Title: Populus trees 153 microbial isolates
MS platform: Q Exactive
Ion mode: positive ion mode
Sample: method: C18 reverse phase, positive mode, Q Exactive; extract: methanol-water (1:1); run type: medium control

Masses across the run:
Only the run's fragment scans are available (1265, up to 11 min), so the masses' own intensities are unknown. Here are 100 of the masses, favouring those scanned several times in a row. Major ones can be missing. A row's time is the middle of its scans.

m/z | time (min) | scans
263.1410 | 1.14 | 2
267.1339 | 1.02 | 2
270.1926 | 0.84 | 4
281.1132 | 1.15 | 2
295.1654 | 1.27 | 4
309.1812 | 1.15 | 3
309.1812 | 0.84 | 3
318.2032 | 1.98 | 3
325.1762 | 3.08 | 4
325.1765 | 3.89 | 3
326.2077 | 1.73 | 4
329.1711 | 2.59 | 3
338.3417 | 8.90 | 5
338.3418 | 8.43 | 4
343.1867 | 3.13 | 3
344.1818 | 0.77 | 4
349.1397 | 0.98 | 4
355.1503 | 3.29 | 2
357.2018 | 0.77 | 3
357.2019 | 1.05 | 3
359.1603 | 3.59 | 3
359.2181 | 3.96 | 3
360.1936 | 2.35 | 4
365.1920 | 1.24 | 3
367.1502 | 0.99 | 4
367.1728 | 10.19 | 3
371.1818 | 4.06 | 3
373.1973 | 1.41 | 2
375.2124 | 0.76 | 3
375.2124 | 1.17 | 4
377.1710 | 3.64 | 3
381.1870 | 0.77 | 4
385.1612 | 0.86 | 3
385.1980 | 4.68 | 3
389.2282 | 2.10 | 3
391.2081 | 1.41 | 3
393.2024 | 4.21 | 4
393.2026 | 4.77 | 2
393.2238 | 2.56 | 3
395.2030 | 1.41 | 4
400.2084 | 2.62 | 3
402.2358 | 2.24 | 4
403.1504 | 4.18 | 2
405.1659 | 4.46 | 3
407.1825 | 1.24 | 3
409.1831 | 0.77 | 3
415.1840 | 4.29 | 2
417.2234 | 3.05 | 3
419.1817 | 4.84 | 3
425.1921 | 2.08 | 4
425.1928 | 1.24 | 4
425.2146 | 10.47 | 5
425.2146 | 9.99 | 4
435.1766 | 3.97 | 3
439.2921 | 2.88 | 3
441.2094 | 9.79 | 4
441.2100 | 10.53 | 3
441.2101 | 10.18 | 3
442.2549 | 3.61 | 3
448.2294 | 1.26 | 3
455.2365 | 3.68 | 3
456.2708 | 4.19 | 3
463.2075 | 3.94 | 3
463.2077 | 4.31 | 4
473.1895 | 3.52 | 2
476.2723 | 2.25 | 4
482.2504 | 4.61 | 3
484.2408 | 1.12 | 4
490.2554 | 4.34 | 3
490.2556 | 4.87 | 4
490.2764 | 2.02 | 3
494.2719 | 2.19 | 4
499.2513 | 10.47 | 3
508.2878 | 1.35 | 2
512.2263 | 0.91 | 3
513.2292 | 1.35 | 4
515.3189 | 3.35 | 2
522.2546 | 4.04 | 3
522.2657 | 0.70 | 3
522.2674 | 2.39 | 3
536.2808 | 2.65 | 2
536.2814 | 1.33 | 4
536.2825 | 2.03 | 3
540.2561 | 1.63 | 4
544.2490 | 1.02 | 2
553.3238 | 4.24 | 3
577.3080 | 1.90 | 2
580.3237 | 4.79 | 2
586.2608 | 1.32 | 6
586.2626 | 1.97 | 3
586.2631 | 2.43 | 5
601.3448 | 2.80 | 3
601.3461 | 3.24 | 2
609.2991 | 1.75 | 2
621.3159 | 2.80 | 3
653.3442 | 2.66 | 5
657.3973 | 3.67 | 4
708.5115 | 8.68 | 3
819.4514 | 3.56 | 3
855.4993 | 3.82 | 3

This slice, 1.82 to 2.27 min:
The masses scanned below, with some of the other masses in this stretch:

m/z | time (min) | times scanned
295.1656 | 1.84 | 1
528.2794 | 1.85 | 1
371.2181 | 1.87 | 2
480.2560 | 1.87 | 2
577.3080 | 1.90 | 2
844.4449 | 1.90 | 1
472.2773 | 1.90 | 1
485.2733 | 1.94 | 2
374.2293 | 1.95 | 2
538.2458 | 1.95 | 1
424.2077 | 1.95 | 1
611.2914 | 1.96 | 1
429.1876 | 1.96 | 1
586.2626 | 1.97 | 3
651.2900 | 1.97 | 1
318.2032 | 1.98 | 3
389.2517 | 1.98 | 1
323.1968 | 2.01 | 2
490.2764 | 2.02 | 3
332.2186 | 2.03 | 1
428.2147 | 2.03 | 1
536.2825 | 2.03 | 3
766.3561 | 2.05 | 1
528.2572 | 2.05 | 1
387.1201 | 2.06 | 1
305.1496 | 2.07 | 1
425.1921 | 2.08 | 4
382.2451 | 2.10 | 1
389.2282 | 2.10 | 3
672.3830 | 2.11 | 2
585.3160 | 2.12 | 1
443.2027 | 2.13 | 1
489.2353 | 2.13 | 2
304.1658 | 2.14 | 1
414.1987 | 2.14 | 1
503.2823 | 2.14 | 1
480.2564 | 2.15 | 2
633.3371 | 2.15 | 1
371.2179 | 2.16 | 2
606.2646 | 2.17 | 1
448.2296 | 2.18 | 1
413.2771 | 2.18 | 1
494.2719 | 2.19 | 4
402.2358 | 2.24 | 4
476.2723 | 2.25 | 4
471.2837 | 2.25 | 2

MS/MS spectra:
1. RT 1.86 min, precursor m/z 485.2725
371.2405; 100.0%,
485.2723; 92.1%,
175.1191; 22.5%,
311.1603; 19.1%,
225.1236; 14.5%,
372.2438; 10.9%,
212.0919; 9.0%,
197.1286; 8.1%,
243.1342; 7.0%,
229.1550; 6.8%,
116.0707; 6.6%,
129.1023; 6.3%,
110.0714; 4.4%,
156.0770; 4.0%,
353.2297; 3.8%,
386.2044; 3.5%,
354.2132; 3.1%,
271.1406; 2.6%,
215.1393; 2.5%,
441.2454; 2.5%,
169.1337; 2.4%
Best ion formula, uncertain: C21H37N6O7+. Confidence 0.59.
Peak formulas, by exact mass:
  110.0714 C5H8N3+
  116.0707 C5H10NO2+
  175.1191 C6H15N4O2+
  197.1286 C10H17N2O2+
  212.0919 C10H14NO4+
  225.1236 C11H17N2O3+
  229.1550 C11H21N2O3+
  243.1342 C11H19N2O4+
  311.1603 C15H23N2O5+
  371.2405 C16H31N6O4+
  485.2723 precursor

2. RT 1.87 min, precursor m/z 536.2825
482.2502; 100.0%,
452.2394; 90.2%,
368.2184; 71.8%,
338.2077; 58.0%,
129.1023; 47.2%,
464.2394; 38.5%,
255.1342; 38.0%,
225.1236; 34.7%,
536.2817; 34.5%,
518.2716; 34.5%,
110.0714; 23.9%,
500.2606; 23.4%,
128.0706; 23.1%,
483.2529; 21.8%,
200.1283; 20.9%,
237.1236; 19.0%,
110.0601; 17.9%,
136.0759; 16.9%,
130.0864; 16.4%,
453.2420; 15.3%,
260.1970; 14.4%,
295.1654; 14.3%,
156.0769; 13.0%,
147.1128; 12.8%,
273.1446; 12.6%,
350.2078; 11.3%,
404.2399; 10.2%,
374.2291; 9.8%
Mass differences fit H2O to 518.2716, 2 H2O to 500.2606, 3 H2O to 482.2502, C5H8O4 to 404.2399. Fragments with one fitting formula: 156.0769 C6H10N3O2+, 147.1128 C6H15N2O2+, 136.0759 C8H10NO+, 130.0864 C6H12NO2+, 128.0706 C6H10NO2+, 110.0714 C5H8N3+, 110.0601 C6H8NO+. Formula candidates: C23H42N3O11+, score 0.29.

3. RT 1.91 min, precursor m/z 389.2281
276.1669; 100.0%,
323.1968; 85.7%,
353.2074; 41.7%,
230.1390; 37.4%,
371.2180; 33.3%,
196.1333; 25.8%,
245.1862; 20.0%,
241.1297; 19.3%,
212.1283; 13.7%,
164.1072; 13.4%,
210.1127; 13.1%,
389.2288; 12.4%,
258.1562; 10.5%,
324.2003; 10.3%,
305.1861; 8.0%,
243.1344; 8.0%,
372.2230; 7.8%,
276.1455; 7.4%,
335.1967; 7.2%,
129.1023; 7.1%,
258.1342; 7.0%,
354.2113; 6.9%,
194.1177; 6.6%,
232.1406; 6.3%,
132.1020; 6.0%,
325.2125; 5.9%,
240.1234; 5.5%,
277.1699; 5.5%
Ion C18H33N2O7+, likely [M+H]+ of C18H32N2O7; structure open. Confidence 0.91.
Peak formulas, by exact mass:
  132.1020 C6H14NO2+
  164.1072 C10H14NO+
  194.1177 C11H16NO2+
  196.1333 C11H18NO2+
  210.1127 C11H16NO3+
  212.1283 C11H18NO3+
  230.1390 C11H20NO4+
  240.1234 C12H18NO4+
  243.1344 C11H19N2O4+
  245.1862 C12H25N2O3+
  258.1342 C12H20NO5+
  276.1455 C12H22NO6+
  305.1861 C17H25N2O3+
  323.1968 C17H27N2O4+
  325.2125 C17H29N2O4+ loss of CH2O2 + H2O
  335.1967 C18H27N2O4+ loss of 3 H2O
  353.2074 C18H29N2O5+ loss of 2 H2O
  371.2180 C18H31N2O6+ loss of H2O
  389.2288 precursor

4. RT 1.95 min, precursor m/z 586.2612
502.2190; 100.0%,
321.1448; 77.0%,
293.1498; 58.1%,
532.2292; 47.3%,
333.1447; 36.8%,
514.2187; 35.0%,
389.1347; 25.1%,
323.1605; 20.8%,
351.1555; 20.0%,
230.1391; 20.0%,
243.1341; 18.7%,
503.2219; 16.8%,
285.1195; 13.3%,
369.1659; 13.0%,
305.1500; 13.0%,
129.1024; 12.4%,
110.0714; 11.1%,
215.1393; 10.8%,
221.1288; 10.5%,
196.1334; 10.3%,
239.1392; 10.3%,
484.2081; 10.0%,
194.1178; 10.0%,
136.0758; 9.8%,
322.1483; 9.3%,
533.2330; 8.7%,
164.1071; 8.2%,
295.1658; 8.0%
Mass differences fit 3 H2O to 532.2292. Fragments with one fitting formula: 164.1071 C10H14NO+, 136.0758 C8H10NO+, 110.0714 C5H8N3+.

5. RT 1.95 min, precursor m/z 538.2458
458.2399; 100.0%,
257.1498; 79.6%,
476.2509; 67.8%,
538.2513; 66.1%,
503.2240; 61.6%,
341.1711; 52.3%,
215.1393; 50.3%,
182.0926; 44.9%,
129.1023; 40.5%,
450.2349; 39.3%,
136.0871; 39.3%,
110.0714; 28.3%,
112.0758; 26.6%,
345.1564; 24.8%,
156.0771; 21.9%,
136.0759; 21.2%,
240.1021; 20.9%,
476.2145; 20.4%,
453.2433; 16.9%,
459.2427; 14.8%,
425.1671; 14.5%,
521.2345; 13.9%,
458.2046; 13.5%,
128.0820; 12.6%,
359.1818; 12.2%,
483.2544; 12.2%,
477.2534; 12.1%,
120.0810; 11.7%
Fragments with one fitting formula: 156.0771 C6H10N3O2+, 136.0871 C7H10N3+, 136.0759 C8H10NO+, 128.0820 C5H10N3O+, 112.0758 C6H10NO+, 110.0714 C5H8N3+.

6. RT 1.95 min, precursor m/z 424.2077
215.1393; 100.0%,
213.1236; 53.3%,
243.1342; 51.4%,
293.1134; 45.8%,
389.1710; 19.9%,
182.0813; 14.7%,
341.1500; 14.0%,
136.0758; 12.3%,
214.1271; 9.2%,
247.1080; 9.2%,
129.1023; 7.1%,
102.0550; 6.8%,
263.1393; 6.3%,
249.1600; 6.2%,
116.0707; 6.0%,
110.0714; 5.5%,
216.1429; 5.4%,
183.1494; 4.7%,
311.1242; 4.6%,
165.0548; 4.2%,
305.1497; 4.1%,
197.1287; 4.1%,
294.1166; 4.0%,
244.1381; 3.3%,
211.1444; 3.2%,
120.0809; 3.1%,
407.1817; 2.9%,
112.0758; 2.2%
[M+H]+ of C20H29N3O7; a weak lead is Ile-Tyr-Glu, CCC(C)C(N)C(=O)NC(Cc1ccc(O)cc1)C(=O)NC(CCC(=O)O)C(=O)O or something close to it. Confidence 0.52.
Peak formulas, by exact mass:
  102.0550 C4H8NO2+
  110.0714 C5H8N3+
  116.0707 C5H10NO2+
  136.0758 C8H10NO+
  165.0548 C9H9O3+
  182.0813 C9H12NO3+
  183.1494 C10H19N2O+
  197.1287 C10H17N2O2+
  213.1236 C10H17N2O3+
  215.1393 C10H19N2O3+
  243.1342 C11H19N2O4+
  247.1080 C13H15N2O3+
  249.1600 C14H21N2O2+
  263.1393 C14H19N2O3+
  293.1134 C14H17N2O5+
  305.1497 C16H21N2O4+
  311.1242 C14H19N2O6+
  341.1500 C19H21N2O4+
  389.1710 C20H25N2O6+ loss of H2O + NH3

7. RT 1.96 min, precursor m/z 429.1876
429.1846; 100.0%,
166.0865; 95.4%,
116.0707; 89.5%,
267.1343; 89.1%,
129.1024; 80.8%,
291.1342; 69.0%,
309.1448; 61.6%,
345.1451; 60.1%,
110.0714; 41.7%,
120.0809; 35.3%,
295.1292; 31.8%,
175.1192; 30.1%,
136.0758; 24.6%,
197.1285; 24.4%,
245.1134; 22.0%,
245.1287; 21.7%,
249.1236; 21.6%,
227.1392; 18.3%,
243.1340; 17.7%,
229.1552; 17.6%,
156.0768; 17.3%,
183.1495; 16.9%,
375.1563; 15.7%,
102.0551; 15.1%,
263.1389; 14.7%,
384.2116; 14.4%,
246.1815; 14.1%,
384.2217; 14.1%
Mass differences fit 3 H2O to 375.1563, C6H10O5 to 267.1343, C6H12O6 to 249.1236. Fragments with one fitting formula: 156.0768 C6H10N3O2+, 136.0758 C8H10NO+, 116.0707 C5H10NO2+, 110.0714 C5H8N3+, 102.0551 C4H8NO2+. Formula candidates: C20H25N6O5+, score 0.24.

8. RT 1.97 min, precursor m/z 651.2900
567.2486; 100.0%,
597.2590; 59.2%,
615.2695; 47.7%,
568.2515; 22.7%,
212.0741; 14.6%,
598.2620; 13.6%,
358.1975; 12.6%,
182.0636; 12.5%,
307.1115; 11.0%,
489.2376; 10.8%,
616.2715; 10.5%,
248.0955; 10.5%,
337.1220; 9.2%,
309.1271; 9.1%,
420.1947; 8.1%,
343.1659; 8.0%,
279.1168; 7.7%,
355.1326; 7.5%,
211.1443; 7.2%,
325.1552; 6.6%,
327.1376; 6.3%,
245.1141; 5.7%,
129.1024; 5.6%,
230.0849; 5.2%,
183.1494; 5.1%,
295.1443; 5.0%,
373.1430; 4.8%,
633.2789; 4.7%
Ion C27H47N4O12S+, likely [M+H]+ of C27H46N4O12S; structure open. Confidence 0.73.
Peak formulas, by exact mass:
  182.0636 C9H12NOS+
  183.1494 C10H19N2O+
  211.1443 C11H19N2O2+
  212.0741 C10H14NO2S+
  230.0849 C10H16NO3S+
  245.1141 C10H17N2O5+
  248.0955 C10H18NO4S+
  358.1975 C16H28N3O6+
  373.1430 C16H25N2O6S+
  489.2376 C21H37N4O7S+
  597.2590 C27H41N4O9S+ loss of 3 H2O
  615.2695 C27H43N4O10S+ loss of 2 H2O
  633.2789 C27H45N4O11S+ loss of H2O

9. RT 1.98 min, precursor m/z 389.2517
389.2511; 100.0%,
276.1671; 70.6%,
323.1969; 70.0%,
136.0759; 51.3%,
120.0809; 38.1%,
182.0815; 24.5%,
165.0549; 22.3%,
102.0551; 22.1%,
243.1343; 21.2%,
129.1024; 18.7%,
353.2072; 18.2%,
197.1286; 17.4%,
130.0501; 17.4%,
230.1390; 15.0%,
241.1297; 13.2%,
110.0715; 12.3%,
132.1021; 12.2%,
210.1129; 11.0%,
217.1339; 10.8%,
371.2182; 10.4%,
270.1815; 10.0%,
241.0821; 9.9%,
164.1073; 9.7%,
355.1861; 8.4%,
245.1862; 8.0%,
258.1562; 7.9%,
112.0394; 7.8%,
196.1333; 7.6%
Best ion formula, uncertain: C16H33N6O5+. This scan alone may not settle the call. Confidence 0.69.
Peak formulas, by exact mass:
  102.0551 C4H8NO2+
  110.0715 C5H8N3+
  112.0394 C5H6NO2+
  130.0501 C5H8NO3+
  132.1021 C6H14NO2+
  136.0759 C8H10NO+
  164.1073 C10H14NO+
  165.0549 C9H9O3+
  182.0815 C9H12NO3+
  196.1333 C11H18NO2+
  197.1286 C10H17N2O2+
  210.1129 C11H16NO3+
  217.1339 C13H17N2O+
  230.1390 C11H20NO4+
  241.1297 C10H17N4O3+
  243.1343 C11H19N2O4+
  245.1862 C12H25N2O3+
  258.1562 C10H20N5O3+
  270.1815 C13H24N3O3+
  276.1671 C10H22N5O4+
  353.2072 C16H27N5O4+•
  389.2511 precursor

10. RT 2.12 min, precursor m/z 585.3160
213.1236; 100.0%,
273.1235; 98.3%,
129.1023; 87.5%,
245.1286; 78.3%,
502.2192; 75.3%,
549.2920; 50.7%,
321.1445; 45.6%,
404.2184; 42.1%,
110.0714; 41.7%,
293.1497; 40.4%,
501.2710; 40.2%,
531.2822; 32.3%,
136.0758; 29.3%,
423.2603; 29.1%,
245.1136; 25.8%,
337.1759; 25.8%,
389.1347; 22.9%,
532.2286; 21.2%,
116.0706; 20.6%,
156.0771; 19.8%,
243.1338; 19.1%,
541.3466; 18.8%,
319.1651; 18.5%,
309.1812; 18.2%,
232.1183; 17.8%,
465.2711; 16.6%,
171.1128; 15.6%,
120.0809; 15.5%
Fragments with one fitting formula: 171.1128 C8H15N2O2+, 156.0771 C6H10N3O2+, 136.0758 C8H10NO+, 116.0706 C5H10NO2+, 110.0714 C5H8N3+.

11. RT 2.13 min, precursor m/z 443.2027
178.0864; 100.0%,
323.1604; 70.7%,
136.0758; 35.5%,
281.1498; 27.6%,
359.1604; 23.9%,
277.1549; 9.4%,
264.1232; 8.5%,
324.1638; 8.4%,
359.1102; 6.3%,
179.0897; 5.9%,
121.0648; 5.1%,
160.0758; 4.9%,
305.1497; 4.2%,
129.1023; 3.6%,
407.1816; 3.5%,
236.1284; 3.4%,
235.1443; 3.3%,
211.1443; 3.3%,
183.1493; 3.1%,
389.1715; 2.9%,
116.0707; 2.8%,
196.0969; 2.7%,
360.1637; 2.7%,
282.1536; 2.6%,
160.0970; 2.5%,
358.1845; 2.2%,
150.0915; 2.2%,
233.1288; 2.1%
Ion C20H31N2O9+, likely [M+H]+ of C20H30N2O9; structure open. Confidence 0.88.
Peak formulas, by exact mass:
  121.0648 C8H9O+
  136.0758 C8H10NO+
  160.0758 C10H10NO+
  178.0864 C10H12NO2+
  264.1232 C14H18NO4+
  277.1549 C15H21N2O3+
  281.1498 C14H21N2O4+
  305.1497 C16H21N2O4+
  323.1604 C16H23N2O5+
  359.1102 C14H19N2O9+ loss of C6H12
  359.1604 C19H23N2O5+

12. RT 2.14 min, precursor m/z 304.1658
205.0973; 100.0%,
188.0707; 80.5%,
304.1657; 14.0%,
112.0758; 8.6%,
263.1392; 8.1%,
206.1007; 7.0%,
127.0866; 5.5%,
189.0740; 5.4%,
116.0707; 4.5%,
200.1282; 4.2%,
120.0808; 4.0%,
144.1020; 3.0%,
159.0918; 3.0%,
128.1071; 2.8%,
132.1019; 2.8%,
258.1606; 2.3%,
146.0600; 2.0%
[M+H]+ of C16H21N3O3; a weak lead is Val-trp, CC(C)C(N)C(=O)NC(Cc1c[nH]c2ccccc12)C(=O)O or something close to it. Confidence 0.61. Likely class: Carboxylic acids and derivatives.
Peak formulas, by exact mass:
  112.0758 C6H10NO+
  116.0707 C5H10NO2+
  127.0866 C6H11N2O+
  188.0707 C11H10NO2+
  200.1282 C10H18NO3+
  205.0973 C11H13N2O2+ loss of C5H9NO
  263.1392 C14H19N2O3+ loss of C2H3N
  304.1657 precursor

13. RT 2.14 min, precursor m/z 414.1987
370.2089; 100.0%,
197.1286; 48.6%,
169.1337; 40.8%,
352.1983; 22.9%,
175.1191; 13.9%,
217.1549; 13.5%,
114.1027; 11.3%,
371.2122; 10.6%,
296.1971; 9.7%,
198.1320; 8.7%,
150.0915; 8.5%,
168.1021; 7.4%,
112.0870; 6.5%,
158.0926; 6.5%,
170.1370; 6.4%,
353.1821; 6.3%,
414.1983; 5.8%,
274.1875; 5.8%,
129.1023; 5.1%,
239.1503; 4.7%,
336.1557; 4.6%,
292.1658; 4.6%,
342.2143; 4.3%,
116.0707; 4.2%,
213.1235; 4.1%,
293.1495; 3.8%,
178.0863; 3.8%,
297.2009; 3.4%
Mass differences fit CO2 to 370.2089. Fragments with one fitting formula: 169.1337 C9H17N2O+, 158.0926 C6H12N3O2+, 150.0915 C9H12NO+, 114.1027 C5H12N3+, 112.0870 C5H10N3+. Formula candidates: C17H28N5O7+, score 0.24.

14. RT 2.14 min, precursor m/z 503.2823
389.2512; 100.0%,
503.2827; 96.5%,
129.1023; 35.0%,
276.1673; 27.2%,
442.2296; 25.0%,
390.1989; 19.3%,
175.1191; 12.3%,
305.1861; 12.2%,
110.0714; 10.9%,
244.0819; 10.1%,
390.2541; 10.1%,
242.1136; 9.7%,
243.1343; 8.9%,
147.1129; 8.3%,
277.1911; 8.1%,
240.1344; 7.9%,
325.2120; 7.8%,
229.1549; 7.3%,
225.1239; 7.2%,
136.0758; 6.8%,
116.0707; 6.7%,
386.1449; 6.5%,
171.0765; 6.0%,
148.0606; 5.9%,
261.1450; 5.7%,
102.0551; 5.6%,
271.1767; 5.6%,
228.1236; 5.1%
Fragments with one fitting formula: 171.0765 C7H11N2O3+, 148.0606 C5H10NO4+, 147.1129 C6H15N2O2+, 136.0758 C8H10NO+, 116.0707 C5H10NO2+, 110.0714 C5H8N3+, 102.0551 C4H8NO2+. Formula candidates: C21H39N6O8+, score 0.13.

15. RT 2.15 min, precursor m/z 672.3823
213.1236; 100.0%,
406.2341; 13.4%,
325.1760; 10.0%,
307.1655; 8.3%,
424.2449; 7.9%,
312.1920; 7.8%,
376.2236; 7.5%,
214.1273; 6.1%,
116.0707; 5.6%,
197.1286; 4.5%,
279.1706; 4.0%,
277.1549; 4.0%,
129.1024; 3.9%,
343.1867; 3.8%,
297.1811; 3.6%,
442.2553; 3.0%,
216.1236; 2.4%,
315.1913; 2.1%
Fragments with one fitting formula: 116.0707 C5H10NO2+.

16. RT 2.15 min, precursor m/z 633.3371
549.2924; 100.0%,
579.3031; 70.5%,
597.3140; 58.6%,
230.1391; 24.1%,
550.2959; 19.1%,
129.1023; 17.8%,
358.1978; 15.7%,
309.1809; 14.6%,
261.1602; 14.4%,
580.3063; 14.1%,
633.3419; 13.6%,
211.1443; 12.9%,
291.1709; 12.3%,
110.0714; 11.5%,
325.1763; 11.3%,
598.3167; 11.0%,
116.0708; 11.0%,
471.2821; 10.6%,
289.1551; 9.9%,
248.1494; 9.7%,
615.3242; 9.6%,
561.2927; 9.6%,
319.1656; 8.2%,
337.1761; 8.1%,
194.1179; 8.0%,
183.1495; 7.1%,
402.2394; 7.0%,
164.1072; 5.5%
Fragments with one fitting formula: 164.1072 C10H14NO+, 116.0708 C5H10NO2+, 110.0714 C5H8N3+.

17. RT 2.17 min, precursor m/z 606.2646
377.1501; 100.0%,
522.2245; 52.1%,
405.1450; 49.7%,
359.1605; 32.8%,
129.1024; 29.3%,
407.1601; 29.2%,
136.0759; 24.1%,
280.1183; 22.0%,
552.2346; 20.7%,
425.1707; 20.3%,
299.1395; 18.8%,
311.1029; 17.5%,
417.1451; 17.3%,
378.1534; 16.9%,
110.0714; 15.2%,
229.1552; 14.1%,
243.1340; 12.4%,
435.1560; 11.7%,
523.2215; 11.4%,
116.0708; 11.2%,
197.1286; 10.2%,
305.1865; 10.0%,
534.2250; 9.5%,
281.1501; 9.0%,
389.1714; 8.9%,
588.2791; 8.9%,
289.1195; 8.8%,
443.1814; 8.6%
Mass differences fit 3 H2O to 552.2346. Fragments with one fitting formula: 136.0759 C8H10NO+, 116.0708 C5H10NO2+, 110.0714 C5H8N3+.

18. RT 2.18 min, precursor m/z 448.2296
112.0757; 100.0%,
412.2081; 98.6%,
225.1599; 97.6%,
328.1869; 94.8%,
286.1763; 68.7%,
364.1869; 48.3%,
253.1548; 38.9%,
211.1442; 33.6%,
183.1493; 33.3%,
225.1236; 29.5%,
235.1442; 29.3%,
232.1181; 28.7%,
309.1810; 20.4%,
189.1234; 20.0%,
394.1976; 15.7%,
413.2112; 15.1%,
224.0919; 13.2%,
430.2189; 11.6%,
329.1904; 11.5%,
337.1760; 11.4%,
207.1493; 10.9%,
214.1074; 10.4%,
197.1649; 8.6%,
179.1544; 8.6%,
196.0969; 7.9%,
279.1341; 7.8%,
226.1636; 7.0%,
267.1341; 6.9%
Ion C19H34N3O9+, likely [M+H]+ of C19H33N3O9; structure open. Confidence 0.81.
Peak formulas, by exact mass:
  112.0757 C6H10NO+
  179.1544 C11H19N2+
  183.1493 C10H19N2O+
  189.1234 C8H17N2O3+
  196.0969 C10H14NO3+
  197.1649 C11H21N2O+
  207.1493 C12H19N2O+
  211.1442 C11H19N2O2+
  214.1074 C10H16NO4+
  224.0919 C11H14NO4+
  225.1236 C11H17N2O3+
  225.1599 C12H21N2O2+
  232.1181 C10H18NO5+
  235.1442 C13H19N2O2+
  253.1548 C13H21N2O3+
  267.1341 C13H19N2O4+
  286.1763 C13H24N3O4+
  309.1810 C16H25N2O4+
  328.1869 C15H26N3O5+
  337.1760 C17H25N2O5+
  364.1869 C18H26N3O5+
  394.1976 C19H28N3O6+ loss of 3 H2O
  412.2081 C19H30N3O7+ loss of 2 H2O
  430.2189 C19H32N3O8+ loss of H2O

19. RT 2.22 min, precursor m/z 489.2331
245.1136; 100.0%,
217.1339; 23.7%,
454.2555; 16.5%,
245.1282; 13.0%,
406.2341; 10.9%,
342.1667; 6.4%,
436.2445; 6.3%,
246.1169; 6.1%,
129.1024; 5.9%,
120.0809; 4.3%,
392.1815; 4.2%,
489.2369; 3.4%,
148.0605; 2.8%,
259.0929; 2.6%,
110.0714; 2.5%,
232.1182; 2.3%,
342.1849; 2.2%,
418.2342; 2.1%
Ion C24H33N4O7+, likely [M+H]+ of C24H32N4O7; structure open. Confidence 0.70.
Peak formulas, by exact mass:
  217.1339 C13H17N2O+
  245.1136 C10H17N2O5+
  245.1282 C14H17N2O2+
  342.1667 C15H24N3O6+
  392.1815 C19H26N3O6+ loss of C5H7NO
  406.2341 C21H32N3O5+ loss of C3HNO2
  489.2369 precursor

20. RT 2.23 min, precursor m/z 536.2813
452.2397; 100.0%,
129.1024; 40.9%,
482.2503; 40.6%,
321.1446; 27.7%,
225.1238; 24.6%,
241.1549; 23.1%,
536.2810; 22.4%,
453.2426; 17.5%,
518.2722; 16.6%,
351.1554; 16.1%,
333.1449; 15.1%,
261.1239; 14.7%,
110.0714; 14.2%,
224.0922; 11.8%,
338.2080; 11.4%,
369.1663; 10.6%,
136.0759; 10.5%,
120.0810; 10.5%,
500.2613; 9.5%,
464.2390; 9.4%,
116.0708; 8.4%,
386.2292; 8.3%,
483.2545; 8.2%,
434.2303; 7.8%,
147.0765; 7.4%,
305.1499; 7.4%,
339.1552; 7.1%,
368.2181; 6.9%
Mass differences fit H2O to 518.2722, 3 H2O to 482.2503. Fragments with one fitting formula: 147.0765 C5H11N2O3+, 136.0759 C8H10NO+, 116.0708 C5H10NO2+, 110.0714 C5H8N3+.

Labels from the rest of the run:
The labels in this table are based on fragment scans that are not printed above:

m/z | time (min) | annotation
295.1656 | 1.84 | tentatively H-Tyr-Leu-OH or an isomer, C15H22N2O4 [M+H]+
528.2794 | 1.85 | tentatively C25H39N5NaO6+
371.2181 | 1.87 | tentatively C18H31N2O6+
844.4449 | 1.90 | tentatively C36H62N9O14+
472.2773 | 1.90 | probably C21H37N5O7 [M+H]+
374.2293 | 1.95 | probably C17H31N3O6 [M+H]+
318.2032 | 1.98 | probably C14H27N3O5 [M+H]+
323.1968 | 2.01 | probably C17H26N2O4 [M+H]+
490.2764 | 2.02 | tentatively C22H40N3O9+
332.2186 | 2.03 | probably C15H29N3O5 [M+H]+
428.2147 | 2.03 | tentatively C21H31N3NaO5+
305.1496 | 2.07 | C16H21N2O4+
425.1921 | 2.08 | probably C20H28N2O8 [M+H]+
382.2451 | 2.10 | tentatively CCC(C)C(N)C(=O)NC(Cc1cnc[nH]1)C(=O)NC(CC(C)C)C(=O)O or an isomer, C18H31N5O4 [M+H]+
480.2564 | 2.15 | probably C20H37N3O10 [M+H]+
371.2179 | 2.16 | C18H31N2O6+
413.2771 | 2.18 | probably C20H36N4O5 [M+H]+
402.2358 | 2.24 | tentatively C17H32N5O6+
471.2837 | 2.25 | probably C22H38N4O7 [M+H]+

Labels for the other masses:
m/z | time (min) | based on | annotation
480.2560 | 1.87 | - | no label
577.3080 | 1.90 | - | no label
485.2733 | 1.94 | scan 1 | tentatively C21H37N6O7+
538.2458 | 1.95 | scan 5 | no label
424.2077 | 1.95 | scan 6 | tentatively Ile-Tyr-Glu or an isomer, C20H29N3O7 [M+H]+
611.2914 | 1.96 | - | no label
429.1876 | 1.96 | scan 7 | no label
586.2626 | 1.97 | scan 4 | no label
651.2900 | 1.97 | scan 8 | probably C27H46N4O12S [M+H]+
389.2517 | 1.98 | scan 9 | tentatively C16H33N6O5+
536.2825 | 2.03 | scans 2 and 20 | no label
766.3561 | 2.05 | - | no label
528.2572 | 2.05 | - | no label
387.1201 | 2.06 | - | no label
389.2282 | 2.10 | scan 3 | probably C18H32N2O7 [M+H]+
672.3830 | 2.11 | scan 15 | no label
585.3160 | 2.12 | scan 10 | no label
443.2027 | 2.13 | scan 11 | probably C20H30N2O9 [M+H]+
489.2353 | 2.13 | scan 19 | probably C24H32N4O7 [M+H]+
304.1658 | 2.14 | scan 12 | tentatively Val-trp or an isomer, C16H21N3O3 [M+H]+
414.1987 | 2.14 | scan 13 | no label
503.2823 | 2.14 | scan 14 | no label
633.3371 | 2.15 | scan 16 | no label
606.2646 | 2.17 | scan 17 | no label
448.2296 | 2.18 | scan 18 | probably C19H33N3O9 [M+H]+
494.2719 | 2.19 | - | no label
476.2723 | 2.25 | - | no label